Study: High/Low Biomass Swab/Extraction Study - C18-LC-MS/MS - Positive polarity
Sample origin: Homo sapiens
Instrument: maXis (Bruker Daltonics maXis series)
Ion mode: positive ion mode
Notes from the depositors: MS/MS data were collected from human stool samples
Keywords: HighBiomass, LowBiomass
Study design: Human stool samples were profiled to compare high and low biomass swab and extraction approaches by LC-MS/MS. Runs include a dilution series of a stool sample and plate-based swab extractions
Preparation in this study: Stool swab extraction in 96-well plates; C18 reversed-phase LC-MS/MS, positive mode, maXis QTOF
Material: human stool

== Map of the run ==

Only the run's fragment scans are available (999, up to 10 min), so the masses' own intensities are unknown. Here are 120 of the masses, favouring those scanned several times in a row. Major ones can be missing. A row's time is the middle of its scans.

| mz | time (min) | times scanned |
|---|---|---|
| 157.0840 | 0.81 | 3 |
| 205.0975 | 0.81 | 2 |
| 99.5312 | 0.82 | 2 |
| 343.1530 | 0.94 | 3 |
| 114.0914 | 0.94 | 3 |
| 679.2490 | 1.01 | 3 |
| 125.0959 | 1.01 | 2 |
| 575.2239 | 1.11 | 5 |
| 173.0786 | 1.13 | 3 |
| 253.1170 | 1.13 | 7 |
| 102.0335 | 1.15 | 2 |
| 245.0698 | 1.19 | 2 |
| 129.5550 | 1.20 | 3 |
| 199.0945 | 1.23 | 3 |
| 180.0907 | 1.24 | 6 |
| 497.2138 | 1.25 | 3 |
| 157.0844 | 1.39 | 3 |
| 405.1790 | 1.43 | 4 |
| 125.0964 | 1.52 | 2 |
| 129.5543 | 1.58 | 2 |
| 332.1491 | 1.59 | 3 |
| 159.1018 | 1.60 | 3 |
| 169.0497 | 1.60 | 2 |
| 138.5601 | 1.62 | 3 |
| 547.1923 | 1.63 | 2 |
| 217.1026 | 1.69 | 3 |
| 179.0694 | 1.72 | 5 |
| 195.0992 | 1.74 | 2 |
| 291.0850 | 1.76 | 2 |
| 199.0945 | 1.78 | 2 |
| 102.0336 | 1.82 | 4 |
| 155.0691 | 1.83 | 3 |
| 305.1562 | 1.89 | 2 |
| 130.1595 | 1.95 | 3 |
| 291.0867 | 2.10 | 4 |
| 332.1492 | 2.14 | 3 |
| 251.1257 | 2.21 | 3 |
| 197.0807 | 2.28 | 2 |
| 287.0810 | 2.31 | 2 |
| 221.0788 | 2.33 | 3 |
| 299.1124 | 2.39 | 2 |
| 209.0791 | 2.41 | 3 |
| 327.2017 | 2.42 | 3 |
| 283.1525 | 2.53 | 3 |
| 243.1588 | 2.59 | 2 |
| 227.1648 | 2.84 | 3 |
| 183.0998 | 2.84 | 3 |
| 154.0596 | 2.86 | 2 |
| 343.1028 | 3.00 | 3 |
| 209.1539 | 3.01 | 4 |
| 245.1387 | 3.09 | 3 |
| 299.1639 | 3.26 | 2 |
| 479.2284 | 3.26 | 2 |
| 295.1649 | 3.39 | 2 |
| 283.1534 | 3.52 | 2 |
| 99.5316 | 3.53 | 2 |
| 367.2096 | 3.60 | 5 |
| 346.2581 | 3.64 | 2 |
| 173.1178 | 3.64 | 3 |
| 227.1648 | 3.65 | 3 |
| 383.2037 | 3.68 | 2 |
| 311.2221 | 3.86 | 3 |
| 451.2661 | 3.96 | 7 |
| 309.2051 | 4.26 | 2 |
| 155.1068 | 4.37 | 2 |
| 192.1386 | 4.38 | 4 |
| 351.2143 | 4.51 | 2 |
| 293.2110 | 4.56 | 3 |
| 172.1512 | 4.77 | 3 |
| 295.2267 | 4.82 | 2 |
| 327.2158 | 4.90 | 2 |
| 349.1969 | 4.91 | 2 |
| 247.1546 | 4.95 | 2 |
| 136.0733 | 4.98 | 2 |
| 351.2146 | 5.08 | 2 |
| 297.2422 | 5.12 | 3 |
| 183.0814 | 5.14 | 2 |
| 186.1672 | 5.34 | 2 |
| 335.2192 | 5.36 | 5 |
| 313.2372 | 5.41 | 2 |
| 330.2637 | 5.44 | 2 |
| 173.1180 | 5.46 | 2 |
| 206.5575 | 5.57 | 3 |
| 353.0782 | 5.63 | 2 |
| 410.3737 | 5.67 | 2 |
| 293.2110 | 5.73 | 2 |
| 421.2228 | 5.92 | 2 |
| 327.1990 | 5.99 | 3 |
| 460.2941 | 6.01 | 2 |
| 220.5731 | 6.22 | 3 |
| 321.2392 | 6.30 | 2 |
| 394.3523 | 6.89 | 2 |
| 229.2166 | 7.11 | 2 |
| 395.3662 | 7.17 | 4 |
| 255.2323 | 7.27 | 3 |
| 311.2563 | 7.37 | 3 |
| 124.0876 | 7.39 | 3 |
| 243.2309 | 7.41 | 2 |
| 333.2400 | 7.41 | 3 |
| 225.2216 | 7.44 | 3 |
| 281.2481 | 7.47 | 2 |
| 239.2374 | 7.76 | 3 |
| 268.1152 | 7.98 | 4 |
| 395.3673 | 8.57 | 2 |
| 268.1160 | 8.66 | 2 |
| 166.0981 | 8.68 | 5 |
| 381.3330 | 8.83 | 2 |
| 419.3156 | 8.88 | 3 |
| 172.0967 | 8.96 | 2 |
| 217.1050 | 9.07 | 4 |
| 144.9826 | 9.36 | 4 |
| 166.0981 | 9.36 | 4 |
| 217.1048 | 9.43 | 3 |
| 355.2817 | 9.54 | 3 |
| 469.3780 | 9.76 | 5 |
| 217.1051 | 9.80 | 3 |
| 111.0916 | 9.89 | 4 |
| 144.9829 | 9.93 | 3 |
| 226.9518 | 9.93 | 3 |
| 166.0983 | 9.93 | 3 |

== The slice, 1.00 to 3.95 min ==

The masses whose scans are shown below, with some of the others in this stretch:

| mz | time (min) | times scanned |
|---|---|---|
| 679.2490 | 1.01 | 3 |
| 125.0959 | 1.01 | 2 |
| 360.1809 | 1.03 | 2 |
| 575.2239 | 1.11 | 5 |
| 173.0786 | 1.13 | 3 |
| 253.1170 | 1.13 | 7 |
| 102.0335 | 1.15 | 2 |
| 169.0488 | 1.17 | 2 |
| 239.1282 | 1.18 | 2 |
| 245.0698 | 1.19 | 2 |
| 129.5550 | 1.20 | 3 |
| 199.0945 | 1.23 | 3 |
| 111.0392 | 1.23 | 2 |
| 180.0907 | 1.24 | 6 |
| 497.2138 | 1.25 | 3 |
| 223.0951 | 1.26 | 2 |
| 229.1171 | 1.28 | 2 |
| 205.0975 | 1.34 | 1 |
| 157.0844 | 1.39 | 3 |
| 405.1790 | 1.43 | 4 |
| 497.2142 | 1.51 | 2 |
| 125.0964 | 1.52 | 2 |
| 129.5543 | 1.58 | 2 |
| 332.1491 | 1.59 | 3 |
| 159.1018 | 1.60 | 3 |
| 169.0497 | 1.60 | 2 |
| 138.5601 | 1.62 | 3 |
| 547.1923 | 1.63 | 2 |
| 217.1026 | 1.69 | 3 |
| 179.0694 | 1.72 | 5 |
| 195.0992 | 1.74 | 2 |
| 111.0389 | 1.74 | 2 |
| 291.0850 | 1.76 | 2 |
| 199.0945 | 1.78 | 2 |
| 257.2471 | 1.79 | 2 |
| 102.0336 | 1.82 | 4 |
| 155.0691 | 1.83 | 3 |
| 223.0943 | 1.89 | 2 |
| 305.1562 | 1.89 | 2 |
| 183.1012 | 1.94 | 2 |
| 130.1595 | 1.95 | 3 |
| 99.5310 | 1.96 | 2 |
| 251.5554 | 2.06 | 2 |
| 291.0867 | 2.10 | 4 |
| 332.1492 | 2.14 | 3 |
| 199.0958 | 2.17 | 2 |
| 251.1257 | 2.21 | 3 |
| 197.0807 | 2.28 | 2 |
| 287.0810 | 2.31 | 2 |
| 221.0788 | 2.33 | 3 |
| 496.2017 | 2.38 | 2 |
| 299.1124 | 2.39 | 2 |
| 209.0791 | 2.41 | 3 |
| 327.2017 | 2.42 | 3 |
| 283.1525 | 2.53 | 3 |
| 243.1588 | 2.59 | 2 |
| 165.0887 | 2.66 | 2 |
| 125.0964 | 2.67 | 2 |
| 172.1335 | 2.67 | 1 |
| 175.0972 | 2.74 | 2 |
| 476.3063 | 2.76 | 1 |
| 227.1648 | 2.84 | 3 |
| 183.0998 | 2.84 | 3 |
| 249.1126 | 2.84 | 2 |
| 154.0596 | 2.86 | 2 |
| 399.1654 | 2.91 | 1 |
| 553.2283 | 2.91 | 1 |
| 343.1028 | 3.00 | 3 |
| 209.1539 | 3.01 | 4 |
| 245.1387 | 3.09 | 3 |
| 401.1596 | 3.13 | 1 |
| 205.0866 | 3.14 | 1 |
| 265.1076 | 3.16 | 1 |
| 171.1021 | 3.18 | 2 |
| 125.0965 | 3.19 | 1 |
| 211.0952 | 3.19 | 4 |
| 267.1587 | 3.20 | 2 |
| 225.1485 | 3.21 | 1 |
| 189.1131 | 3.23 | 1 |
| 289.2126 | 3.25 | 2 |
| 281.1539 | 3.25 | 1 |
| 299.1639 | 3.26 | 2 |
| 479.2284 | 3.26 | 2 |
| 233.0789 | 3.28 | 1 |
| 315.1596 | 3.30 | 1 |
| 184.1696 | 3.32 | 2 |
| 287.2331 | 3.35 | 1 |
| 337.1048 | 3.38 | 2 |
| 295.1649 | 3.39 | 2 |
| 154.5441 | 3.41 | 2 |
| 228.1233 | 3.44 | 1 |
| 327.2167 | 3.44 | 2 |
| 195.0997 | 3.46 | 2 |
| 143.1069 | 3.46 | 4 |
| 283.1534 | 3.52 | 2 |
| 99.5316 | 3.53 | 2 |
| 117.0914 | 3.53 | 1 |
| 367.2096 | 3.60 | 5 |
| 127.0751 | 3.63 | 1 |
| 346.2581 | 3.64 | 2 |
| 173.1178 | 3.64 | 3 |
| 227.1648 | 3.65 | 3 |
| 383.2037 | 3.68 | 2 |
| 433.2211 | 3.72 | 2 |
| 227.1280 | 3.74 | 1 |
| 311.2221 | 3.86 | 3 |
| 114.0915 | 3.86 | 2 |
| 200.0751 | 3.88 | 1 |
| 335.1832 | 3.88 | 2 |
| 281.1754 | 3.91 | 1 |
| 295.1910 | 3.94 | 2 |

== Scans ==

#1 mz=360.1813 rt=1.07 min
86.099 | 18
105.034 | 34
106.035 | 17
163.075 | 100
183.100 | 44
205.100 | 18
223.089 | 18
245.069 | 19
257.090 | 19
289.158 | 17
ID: Tentative composition C20H26NO5+.

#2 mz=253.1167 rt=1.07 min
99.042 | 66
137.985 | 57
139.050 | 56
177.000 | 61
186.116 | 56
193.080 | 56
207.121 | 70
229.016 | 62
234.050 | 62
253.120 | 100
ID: Tentative composition C12H17N2O4+. A better scan would help confirm this. Some main peaks are unassigned, so the spectrum may be mixed.

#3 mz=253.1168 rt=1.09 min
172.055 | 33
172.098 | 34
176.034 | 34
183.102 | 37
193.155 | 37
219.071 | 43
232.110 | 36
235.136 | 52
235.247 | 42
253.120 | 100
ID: Tentative composition C12H17N2O4+. A better scan would help confirm this. Some main peaks are unassigned, so the spectrum may be mixed.

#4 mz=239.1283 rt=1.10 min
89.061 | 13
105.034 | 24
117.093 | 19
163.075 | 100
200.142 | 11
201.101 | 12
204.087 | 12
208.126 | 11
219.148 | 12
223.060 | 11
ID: Tentative composition C13H19O4+.

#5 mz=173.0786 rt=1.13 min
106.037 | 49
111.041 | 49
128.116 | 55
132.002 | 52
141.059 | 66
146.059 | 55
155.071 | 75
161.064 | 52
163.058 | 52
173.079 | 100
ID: Tentative composition C6H14NaO4+. This spectrum alone may not be enough to confirm it. Some main peaks are unassigned, so the spectrum may be mixed.

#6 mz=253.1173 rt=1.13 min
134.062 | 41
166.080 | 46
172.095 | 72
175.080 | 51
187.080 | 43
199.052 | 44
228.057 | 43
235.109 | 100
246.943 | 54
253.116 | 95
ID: Tentative composition C12H17N2O4+. A better scan would help confirm this. Some main peaks are unassigned, so the spectrum may be mixed.

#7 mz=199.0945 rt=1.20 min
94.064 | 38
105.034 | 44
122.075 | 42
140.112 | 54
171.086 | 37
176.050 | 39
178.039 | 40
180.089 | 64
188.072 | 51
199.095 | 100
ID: Tentative composition C8H16NaO4+. Another ion of the same compound would help confirm this. Some main peaks are unassigned, so the spectrum may be mixed.

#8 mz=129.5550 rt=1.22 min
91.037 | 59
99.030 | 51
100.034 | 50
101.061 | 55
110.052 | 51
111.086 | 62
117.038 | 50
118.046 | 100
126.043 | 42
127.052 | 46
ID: Formula: undetermined. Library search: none.

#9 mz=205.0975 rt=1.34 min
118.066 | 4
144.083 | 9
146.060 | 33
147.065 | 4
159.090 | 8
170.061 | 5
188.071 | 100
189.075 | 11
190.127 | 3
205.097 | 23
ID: Level 3: C11H12N2O2 | [M+H]+ | Tryptophan or isomer | NC(Cc1c[nH]c2ccccc12)C(=O)O Alternative with the same formula: O=C(O)CNCc1c[nH]c2ccccc12.
Peaks: m/z 118.066 C8H8N+; m/z 146.060 C9H8NO+; m/z 170.061 C11H8NO+; m/z 188.071 C11H10NO2+; m/z 205.097 C11H13N2O2+ precursor

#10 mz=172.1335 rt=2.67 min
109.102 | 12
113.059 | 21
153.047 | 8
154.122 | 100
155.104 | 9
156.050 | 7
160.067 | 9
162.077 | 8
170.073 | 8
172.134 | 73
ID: C9H18NO2+; most likely C9H17NO2 as [M+H]+. No structure assigned.
Possible structures for C9H17NO2 [M+H]+ (probability): gabapentin, NCC1(CC(=O)O)CCCCC1 (0.32); other (0.68)
Peaks: m/z 109.102 C8H13+; m/z 113.059 C6H9O2+; m/z 154.122 C9H16NO+; m/z 172.134 C9H18NO2+ precursor

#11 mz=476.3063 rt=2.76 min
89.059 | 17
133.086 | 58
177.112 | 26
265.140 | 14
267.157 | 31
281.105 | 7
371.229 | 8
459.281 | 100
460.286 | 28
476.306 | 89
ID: C20H42O11, seen as [M+NH4]+; assigned to decaethylene glycol, OCCOCCOCCOCCOCCOCCOCCOCCOCCOCCO. Class: Organooxygen compounds.
Possible structures for C20H42O11 [M+NH4]+ (probability): decaethylene glycol, OCCOCCOCCOCCOCCOCCOCCOCCOCCOCCO (1.00); other (0.00)
Peaks: m/z 89.059 C4H9O2+ (*CCOCCO); m/z 133.086 C6H13O3+ (*CCOCCOCCO); m/z 177.112 C8H17O4+ (*CCOCCOCCOCCO); m/z 371.229 C16H35O9+ (*OCCOCCOCCOCCOCCOCCOCCOCCO); m/z 459.281 C20H43O11+; m/z 476.306 C20H46NO11+ precursor

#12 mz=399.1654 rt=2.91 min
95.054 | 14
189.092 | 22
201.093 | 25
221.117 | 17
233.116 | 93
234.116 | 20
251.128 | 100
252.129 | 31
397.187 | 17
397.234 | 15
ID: Formula: undetermined. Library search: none.

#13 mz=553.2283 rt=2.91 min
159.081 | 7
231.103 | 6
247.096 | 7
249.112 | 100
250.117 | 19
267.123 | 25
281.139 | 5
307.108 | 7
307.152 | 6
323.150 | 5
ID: Tentative composition C27H37O12+.
Peaks: m/z 159.081 C11H11O+; m/z 231.103 C14H15O3+; m/z 247.096 C14H15O4+; m/z 249.112 C14H17O4+; m/z 267.123 C14H19O5+; m/z 281.139 C15H21O5+; m/z 307.152 C17H23O5+; m/z 323.150 C17H23O6+

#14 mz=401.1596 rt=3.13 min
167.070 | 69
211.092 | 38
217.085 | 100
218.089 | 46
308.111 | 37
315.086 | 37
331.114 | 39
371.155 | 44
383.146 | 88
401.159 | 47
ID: Tentative composition C22H25O7+.

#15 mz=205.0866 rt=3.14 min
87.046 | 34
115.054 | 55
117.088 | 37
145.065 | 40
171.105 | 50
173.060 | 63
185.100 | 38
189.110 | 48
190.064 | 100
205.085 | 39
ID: The ion is C12H13O3+. Some main peaks are unassigned, so the spectrum may be mixed.

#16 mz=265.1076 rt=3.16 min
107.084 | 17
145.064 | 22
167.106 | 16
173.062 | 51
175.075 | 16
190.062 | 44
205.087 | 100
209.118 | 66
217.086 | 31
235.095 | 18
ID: Tentative composition C14H17O5+.
Peaks: m/z 145.064 C10H9O+; m/z 167.106 C10H15O2+; m/z 175.075 C11H11O2+; m/z 205.087 C12H13O3+; m/z 209.118 C12H17O3+; m/z 217.086 C13H13O3+; m/z 235.095 C13H15O4+

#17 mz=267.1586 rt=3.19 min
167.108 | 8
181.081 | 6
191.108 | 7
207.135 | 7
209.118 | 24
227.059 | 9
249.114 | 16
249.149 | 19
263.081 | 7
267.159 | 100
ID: C15H23O4+; most likely C15H22O4 as [M+H]+. No structure assigned.

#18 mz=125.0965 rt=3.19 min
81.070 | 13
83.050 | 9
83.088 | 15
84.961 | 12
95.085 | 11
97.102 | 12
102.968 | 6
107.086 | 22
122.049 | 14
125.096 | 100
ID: C8H13O+; most likely C8H12O as [M+H]+. No structure assigned.
Peaks: m/z 81.070 C6H9+; m/z 83.050 C5H7O+; m/z 95.085 C7H11+; m/z 97.102 C7H13+; m/z 107.086 C8H11+; m/z 125.096 C8H13O+ precursor

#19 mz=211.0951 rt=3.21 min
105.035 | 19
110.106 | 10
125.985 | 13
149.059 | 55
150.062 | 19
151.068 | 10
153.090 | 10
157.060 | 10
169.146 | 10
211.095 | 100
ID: Tentative composition C11H15O4+. A better scan would help confirm this.

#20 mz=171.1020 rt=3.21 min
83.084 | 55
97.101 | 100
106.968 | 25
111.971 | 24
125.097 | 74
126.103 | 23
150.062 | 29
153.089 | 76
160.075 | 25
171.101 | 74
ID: The ion is C9H15O3+.

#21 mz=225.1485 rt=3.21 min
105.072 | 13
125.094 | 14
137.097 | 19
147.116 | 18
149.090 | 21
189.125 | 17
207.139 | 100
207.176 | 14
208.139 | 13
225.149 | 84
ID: The ion is C13H21O3+.

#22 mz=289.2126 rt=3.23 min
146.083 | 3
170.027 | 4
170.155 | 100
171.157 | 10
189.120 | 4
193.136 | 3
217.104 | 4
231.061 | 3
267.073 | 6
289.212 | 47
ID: Tentative composition C14H29N2O4+.
Possible structures for C14H28N2O4 [M+H]+ (probability): 2-[2-hydroxyethyl-[2-(octanoylamino)ethyl]amino]acetic acid, CCCCCCCC(=O)NCCN(CCO)CC(=O)O (0.29); other (0.71)
Peaks: m/z 170.155 C10H20NO+; m/z 289.212 C14H29N2O4+ precursor

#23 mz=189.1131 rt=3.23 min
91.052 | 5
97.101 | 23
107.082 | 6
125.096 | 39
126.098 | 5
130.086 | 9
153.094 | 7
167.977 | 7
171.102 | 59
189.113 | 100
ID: Tentatively Azelaic acid, O=C(O)CCCCCCCC(=O)O (C9H16O4, [M+H]+). Class: Fatty Acyls. A better scan would help confirm this.
Possible structures for C9H16O4 [M+H]+ (probability): Azelaic acid, O=C(O)CCCCCCCC(=O)O (0.66); other (0.34)
Peaks: m/z 97.101 C7H13+; m/z 125.096 C8H13O+; m/z 171.102 C9H15O3+; m/z 189.113 C9H17O4+ precursor

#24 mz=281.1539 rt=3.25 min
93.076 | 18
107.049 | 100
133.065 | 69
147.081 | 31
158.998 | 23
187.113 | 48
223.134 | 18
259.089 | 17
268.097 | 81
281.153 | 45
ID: Tentative composition C19H21O2+.
Peaks: m/z 107.049 C7H7O+; m/z 133.065 C9H9O+; m/z 147.081 C10H11O+; m/z 187.113 C13H15O+; m/z 281.153 C19H21O2+ precursor

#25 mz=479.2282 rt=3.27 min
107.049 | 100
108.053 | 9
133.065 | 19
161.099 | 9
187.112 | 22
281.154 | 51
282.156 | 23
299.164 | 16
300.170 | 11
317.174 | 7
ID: [M+H]+ of C25H34O9; a weak lead is OCC1OC(OC(CCc2ccc(O)cc2)CC(O)CCc2ccc(O)cc2)C(O)C(O)C1O or something close to it.
Possible structures for C25H34O9 [M+H]+ (probability): OCC1OC(OC(CCc2ccc(O)cc2)CC(O)CCc2ccc(O)cc2)C(O)C(O)C1O (0.32); OCC1OC(OC(CCc2ccc(O)cc2)C(O)CCCc2ccc(O)cc2)C(O)C(O)C1O (0.04); other (0.64)
Peaks: m/z 107.049 C7H7O+; m/z 133.065 C9H9O+; m/z 187.112 C13H15O+; m/z 281.154 C19H21O2+; m/z 299.164 C19H23O3+; m/z 317.174 C19H25O4+

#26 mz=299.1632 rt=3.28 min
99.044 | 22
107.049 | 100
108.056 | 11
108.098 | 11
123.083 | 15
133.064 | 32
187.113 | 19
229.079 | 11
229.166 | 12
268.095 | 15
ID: The ion is C19H23O3+. A better scan would help confirm this.
Peaks: m/z 99.044 C5H7O2+; m/z 107.049 C7H7O+; m/z 133.064 C9H9O+; m/z 187.113 C13H15O+

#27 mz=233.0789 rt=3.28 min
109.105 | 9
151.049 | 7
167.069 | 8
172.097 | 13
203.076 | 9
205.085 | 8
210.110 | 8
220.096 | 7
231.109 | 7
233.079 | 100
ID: Tentative composition C11H14NaO4+. Another ion of the same compound would help confirm this.

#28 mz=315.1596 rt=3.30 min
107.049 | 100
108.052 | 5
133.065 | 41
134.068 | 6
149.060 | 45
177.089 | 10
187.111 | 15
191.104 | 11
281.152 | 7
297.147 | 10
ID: Likely Platyphyllonol, O=C(CCc1ccc(O)cc1)CC(O)CCc1ccc(O)cc1 or a close isomer (C19H22O4, [M+H]+).
Possible structures for C19H22O4 [M+H]+ (probability): Platyphyllonol, O=C(CCc1ccc(O)cc1)CC(O)CCc1ccc(O)cc1 (0.35); other (0.65)
Peaks: m/z 107.049 C7H7O+; m/z 133.065 C9H9O+; m/z 149.060 C9H9O2+; m/z 187.111 C13H15O+; m/z 297.147 C19H21O3+

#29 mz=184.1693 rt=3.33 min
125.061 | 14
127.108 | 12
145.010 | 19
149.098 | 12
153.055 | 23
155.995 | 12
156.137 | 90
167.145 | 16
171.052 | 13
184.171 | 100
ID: Tentative composition C11H22NO+.

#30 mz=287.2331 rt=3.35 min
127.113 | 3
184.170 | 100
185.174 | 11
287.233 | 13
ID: [M+H]+ of C15H30N2O3, probably carboxymethyl-dimethyl-[3-(octanoylamino)propyl]azanium, CCCCCCCC(=O)NCCC[N+](C)(C)CC(=O)[O-]. A better scan would help confirm this.
Possible structures for C15H30N2O3 [M+H]+ (probability): carboxymethyl-dimethyl-[3-(octanoylamino)propyl]azanium, CCCCCCCC(=O)NCCC[N+](C)(C)CC(=O)[O-] (0.77); other (0.23)
Peaks: m/z 184.170 C11H22NO+ (*CCCNC(=O)CCCCCCC); m/z 287.233 C15H31N2O3+ precursor

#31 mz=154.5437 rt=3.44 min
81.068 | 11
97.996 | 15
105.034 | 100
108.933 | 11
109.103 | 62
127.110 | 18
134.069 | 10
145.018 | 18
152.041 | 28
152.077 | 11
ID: Formula: undetermined. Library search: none.

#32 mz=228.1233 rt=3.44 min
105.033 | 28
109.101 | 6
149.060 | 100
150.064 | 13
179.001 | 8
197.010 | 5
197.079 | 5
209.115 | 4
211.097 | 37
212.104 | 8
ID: [M+NH4]+ of C11H14O4, probably 2-(2-Hydroxyethoxy)ethyl benzoate, O=C(OCCOCCO)c1ccccc1. Class: Benzene and substituted derivatives.
Possible structures for C11H14O4 [M+NH4]+ (probability): 2-(2-Hydroxyethoxy)ethyl benzoate, O=C(OCCOCCO)c1ccccc1 (0.72); other (0.28)
Peaks: m/z 105.033 C7H5O+ benzoyl; m/z 109.101 C8H13+; m/z 149.060 C9H9O2+ (*CCOC(=O)c1ccccc1); m/z 211.097 C11H15O4+

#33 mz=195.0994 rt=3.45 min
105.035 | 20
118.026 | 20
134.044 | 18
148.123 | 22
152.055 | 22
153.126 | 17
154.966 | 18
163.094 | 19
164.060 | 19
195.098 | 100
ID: The ion is C9H16NaO3+. Another ion of the same compound would help confirm this. Some main peaks are unassigned, so the spectrum may be mixed.

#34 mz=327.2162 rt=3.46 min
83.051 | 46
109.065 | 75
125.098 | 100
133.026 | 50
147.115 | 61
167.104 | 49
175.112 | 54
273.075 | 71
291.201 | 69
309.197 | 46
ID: Tentative composition C18H31O5+. A better scan would help confirm this. Some main peaks are unassigned, so the spectrum may be mixed.

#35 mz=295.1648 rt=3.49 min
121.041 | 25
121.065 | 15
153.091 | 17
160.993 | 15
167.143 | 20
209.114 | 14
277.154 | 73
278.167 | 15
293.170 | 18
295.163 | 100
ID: Mass differences fit H2O to 277.154. Tentative formulas, best first: C15H23N2O4+, score 0.75. If right, neutral C15H22N2O4, [M+H]+. Under C15H23N2O4+: assigned ions: 277.154 C15H21N2O3+, 167.143 C11H19O+, 153.091 C9H13O2+, 121.065 C8H9O+, 121.041 C6H5N2O+. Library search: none.

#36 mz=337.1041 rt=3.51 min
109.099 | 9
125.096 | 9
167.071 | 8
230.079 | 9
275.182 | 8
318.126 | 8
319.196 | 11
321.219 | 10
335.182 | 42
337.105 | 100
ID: Tentative composition C18H18NaO5+. A better scan would help confirm this.

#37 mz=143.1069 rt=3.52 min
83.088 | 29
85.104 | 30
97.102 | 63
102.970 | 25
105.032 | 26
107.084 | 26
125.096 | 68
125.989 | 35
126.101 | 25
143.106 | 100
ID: C8H15O2+; most likely C8H14O2 as [M+H]+. No structure assigned.

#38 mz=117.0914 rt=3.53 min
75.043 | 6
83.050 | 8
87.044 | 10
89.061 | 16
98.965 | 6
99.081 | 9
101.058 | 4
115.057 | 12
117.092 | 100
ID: Tentatively Methyl pentanoate, CCCCC(=O)OC (C6H12O2, [M+H]+).
Possible structures for C6H12O2 [M+H]+ (probability): Methyl pentanoate, CCCCC(=O)OC (0.53); Methyl (R)-2-methylbutanoate, CCC(C)C(=O)OC (0.03); other (0.44)
Peaks: m/z 75.043 C3H7O2+; m/z 83.050 C5H7O+; m/z 87.044 C4H7O2+; m/z 89.061 C4H9O2+; m/z 99.081 C6H11O+; m/z 101.058 C5H9O2+; m/z 117.092 C6H13O2+ precursor

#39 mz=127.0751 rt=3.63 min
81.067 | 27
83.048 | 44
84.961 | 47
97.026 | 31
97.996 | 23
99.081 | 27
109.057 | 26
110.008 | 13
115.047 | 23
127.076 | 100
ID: C7H11O2+; most likely C7H10O2 as [M+H]+. No structure assigned.

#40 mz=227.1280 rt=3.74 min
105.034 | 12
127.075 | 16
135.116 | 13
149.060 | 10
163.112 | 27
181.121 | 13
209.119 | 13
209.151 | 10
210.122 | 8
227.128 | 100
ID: The ion is C12H19O4+.
Peaks: m/z 105.034 C7H5O+; m/z 127.075 C7H11O2+; m/z 135.116 C10H15+; m/z 149.060 C9H9O2+; m/z 163.112 C11H15O+; m/z 181.121 C11H17O2+; m/z 209.119 C12H17O3+; m/z 227.128 C12H19O4+ precursor

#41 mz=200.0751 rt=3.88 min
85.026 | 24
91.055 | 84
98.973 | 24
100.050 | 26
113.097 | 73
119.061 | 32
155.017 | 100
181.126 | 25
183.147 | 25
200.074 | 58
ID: The ion is C9H14NO2S+. A better scan would help confirm this. Some main peaks are unassigned, so the spectrum may be mixed.

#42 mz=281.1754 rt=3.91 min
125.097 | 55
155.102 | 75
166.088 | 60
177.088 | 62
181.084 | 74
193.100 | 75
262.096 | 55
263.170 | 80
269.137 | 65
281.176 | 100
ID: Tentative composition C16H25O4+. Some main peaks are unassigned, so the spectrum may be mixed.

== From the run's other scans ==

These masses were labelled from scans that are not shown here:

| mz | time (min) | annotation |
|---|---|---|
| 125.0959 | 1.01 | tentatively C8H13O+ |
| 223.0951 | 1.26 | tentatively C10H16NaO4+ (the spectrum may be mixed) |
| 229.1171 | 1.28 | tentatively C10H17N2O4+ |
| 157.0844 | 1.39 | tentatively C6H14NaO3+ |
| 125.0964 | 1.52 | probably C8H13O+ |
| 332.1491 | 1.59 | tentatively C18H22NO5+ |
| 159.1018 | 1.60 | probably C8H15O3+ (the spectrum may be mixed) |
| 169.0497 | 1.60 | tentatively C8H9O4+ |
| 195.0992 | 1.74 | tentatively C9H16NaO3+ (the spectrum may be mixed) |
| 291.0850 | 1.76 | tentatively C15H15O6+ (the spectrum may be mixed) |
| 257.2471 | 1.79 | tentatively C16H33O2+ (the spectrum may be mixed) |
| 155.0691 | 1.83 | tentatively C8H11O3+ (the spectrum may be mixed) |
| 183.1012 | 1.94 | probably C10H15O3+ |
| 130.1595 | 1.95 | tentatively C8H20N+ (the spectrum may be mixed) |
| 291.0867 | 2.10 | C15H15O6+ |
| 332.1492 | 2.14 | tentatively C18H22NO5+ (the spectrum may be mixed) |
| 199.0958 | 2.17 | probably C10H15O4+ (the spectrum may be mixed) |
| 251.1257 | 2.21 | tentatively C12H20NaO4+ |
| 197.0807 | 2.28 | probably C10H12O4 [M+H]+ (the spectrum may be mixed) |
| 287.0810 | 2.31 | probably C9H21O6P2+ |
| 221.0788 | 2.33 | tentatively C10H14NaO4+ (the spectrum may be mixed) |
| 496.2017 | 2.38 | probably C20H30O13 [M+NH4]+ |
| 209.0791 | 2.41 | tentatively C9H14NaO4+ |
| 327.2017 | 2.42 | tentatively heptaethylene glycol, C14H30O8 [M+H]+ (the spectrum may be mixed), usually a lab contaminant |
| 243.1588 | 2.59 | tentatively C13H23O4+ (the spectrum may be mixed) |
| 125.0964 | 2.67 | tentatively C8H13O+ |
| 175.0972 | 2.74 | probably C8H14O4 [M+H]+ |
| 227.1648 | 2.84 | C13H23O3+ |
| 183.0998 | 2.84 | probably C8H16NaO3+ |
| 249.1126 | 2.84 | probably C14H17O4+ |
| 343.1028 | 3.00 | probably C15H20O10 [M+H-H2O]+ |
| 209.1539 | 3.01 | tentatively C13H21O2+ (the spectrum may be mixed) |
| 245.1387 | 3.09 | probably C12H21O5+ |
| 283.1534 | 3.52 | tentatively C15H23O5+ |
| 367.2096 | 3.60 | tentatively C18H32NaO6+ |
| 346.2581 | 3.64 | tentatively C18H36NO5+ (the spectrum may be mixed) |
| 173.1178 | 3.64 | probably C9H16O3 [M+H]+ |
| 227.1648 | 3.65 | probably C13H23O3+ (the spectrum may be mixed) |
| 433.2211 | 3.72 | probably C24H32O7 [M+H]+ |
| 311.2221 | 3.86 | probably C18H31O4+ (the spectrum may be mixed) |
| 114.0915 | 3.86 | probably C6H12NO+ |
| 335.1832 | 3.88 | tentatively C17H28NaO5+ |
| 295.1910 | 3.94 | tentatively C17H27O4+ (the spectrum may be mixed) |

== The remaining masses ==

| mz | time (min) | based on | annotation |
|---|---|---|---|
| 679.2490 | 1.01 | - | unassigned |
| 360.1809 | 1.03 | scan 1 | tentatively C20H26NO5+ |
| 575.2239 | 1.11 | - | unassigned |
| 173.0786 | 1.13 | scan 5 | tentatively C6H14NaO4+ (the spectrum may be mixed) |
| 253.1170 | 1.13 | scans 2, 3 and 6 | tentatively C12H17N2O4+ (the spectrum may be mixed) |
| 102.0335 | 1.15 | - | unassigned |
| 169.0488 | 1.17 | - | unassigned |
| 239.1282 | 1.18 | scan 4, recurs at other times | tentatively C13H19O4+ (perhaps background, or a peak's tail) |
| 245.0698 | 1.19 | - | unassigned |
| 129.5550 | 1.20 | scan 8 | unassigned |
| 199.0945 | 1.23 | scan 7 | tentatively C8H16NaO4+ (the spectrum may be mixed) |
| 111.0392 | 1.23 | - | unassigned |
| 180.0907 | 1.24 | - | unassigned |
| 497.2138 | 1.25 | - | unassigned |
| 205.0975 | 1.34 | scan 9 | tentatively Tryptophan or an isomer, C11H12N2O2 [M+H]+ |
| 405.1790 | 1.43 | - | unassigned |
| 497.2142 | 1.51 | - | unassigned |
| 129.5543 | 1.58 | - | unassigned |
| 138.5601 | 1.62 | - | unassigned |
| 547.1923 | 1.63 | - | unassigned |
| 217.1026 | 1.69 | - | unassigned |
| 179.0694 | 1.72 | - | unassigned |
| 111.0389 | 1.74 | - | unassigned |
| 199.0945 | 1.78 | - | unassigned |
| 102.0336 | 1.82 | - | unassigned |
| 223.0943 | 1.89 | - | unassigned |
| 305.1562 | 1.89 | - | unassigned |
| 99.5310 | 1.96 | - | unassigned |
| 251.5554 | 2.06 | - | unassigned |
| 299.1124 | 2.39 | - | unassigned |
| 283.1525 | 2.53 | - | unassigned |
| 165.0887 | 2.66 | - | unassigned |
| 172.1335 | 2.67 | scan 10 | probably C9H17NO2 [M+H]+ |
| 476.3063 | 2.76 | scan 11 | decaethylene glycol, C20H42O11 [M+NH4]+, usually a lab contaminant |
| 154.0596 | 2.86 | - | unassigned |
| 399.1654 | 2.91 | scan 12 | unassigned |
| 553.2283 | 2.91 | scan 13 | tentatively C27H37O12+ |
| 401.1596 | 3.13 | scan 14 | tentatively C22H25O7+ |
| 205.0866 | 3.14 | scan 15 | probably C12H13O3+ (the spectrum may be mixed) |
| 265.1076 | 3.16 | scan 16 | tentatively C14H17O5+ |
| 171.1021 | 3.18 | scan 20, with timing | probably [M+H-H2O]+ of the molecule that gives 189.1131 (tentatively Azelaic acid) |
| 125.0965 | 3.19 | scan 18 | probably C8H12O [M+H]+ |
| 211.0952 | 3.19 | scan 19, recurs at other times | tentatively C11H15O4+ (perhaps background, or a peak's tail) |
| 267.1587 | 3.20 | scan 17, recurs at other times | probably C15H22O4 [M+H]+ (perhaps background, or a peak's tail) |
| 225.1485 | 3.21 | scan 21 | probably C13H21O3+ |
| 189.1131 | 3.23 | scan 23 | tentatively Azelaic acid, C9H16O4 [M+H]+ |
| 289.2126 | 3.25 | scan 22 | tentatively C14H29N2O4+ |
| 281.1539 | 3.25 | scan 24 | tentatively C19H21O2+ |
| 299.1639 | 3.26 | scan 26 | probably C19H23O3+ |
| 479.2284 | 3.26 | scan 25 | tentatively OCC1OC(OC(CCc2ccc(O)cc2)CC(O)CCc2ccc(O)cc2)C(O)C(O)C1O or an isomer, C25H34O9 [M+H]+ |
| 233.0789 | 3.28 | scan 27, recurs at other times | tentatively C11H14NaO4+ (perhaps background, or a peak's tail) |
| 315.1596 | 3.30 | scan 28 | likely Platyphyllonol or an isomer, C19H22O4 [M+H]+ |
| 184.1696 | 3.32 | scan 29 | tentatively C11H22NO+ |
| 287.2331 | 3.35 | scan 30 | likely carboxymethyl-dimethyl-[3-(octanoylamino)propyl]azanium, C15H30N2O3 [M+H]+, usually a lab contaminant |
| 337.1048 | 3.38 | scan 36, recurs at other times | tentatively C18H18NaO5+ (perhaps background, or a peak's tail) |
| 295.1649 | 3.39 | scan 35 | unassigned |
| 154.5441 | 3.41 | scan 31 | unassigned |
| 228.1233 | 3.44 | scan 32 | likely 2-(2-Hydroxyethoxy)ethyl benzoate, C11H14O4 [M+NH4]+, usually a lab contaminant |
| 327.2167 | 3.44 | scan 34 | tentatively C18H31O5+ (the spectrum may be mixed) |
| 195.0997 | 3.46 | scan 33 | probably C9H16NaO3+ (the spectrum may be mixed) |
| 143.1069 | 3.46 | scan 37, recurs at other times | probably C8H14O2 [M+H]+ (perhaps background, or a peak's tail) |
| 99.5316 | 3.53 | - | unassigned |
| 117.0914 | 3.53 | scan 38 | tentatively Methyl pentanoate, C6H12O2 [M+H]+ |
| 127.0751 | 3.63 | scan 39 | probably C7H10O2 [M+H]+ |
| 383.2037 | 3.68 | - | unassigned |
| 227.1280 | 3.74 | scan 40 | C12H19O4+ |
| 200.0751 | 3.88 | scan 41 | probably C9H14NO2S+ (the spectrum may be mixed) |
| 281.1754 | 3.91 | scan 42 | tentatively C16H25O4+ (the spectrum may be mixed) |

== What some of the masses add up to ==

- At 3.23 min, 2 masses probably come from one molecule, tentatively Azelaic acid (C9H16O4): 189.1131 [M+H]+ and 171.1021 [M+H-H2O]+.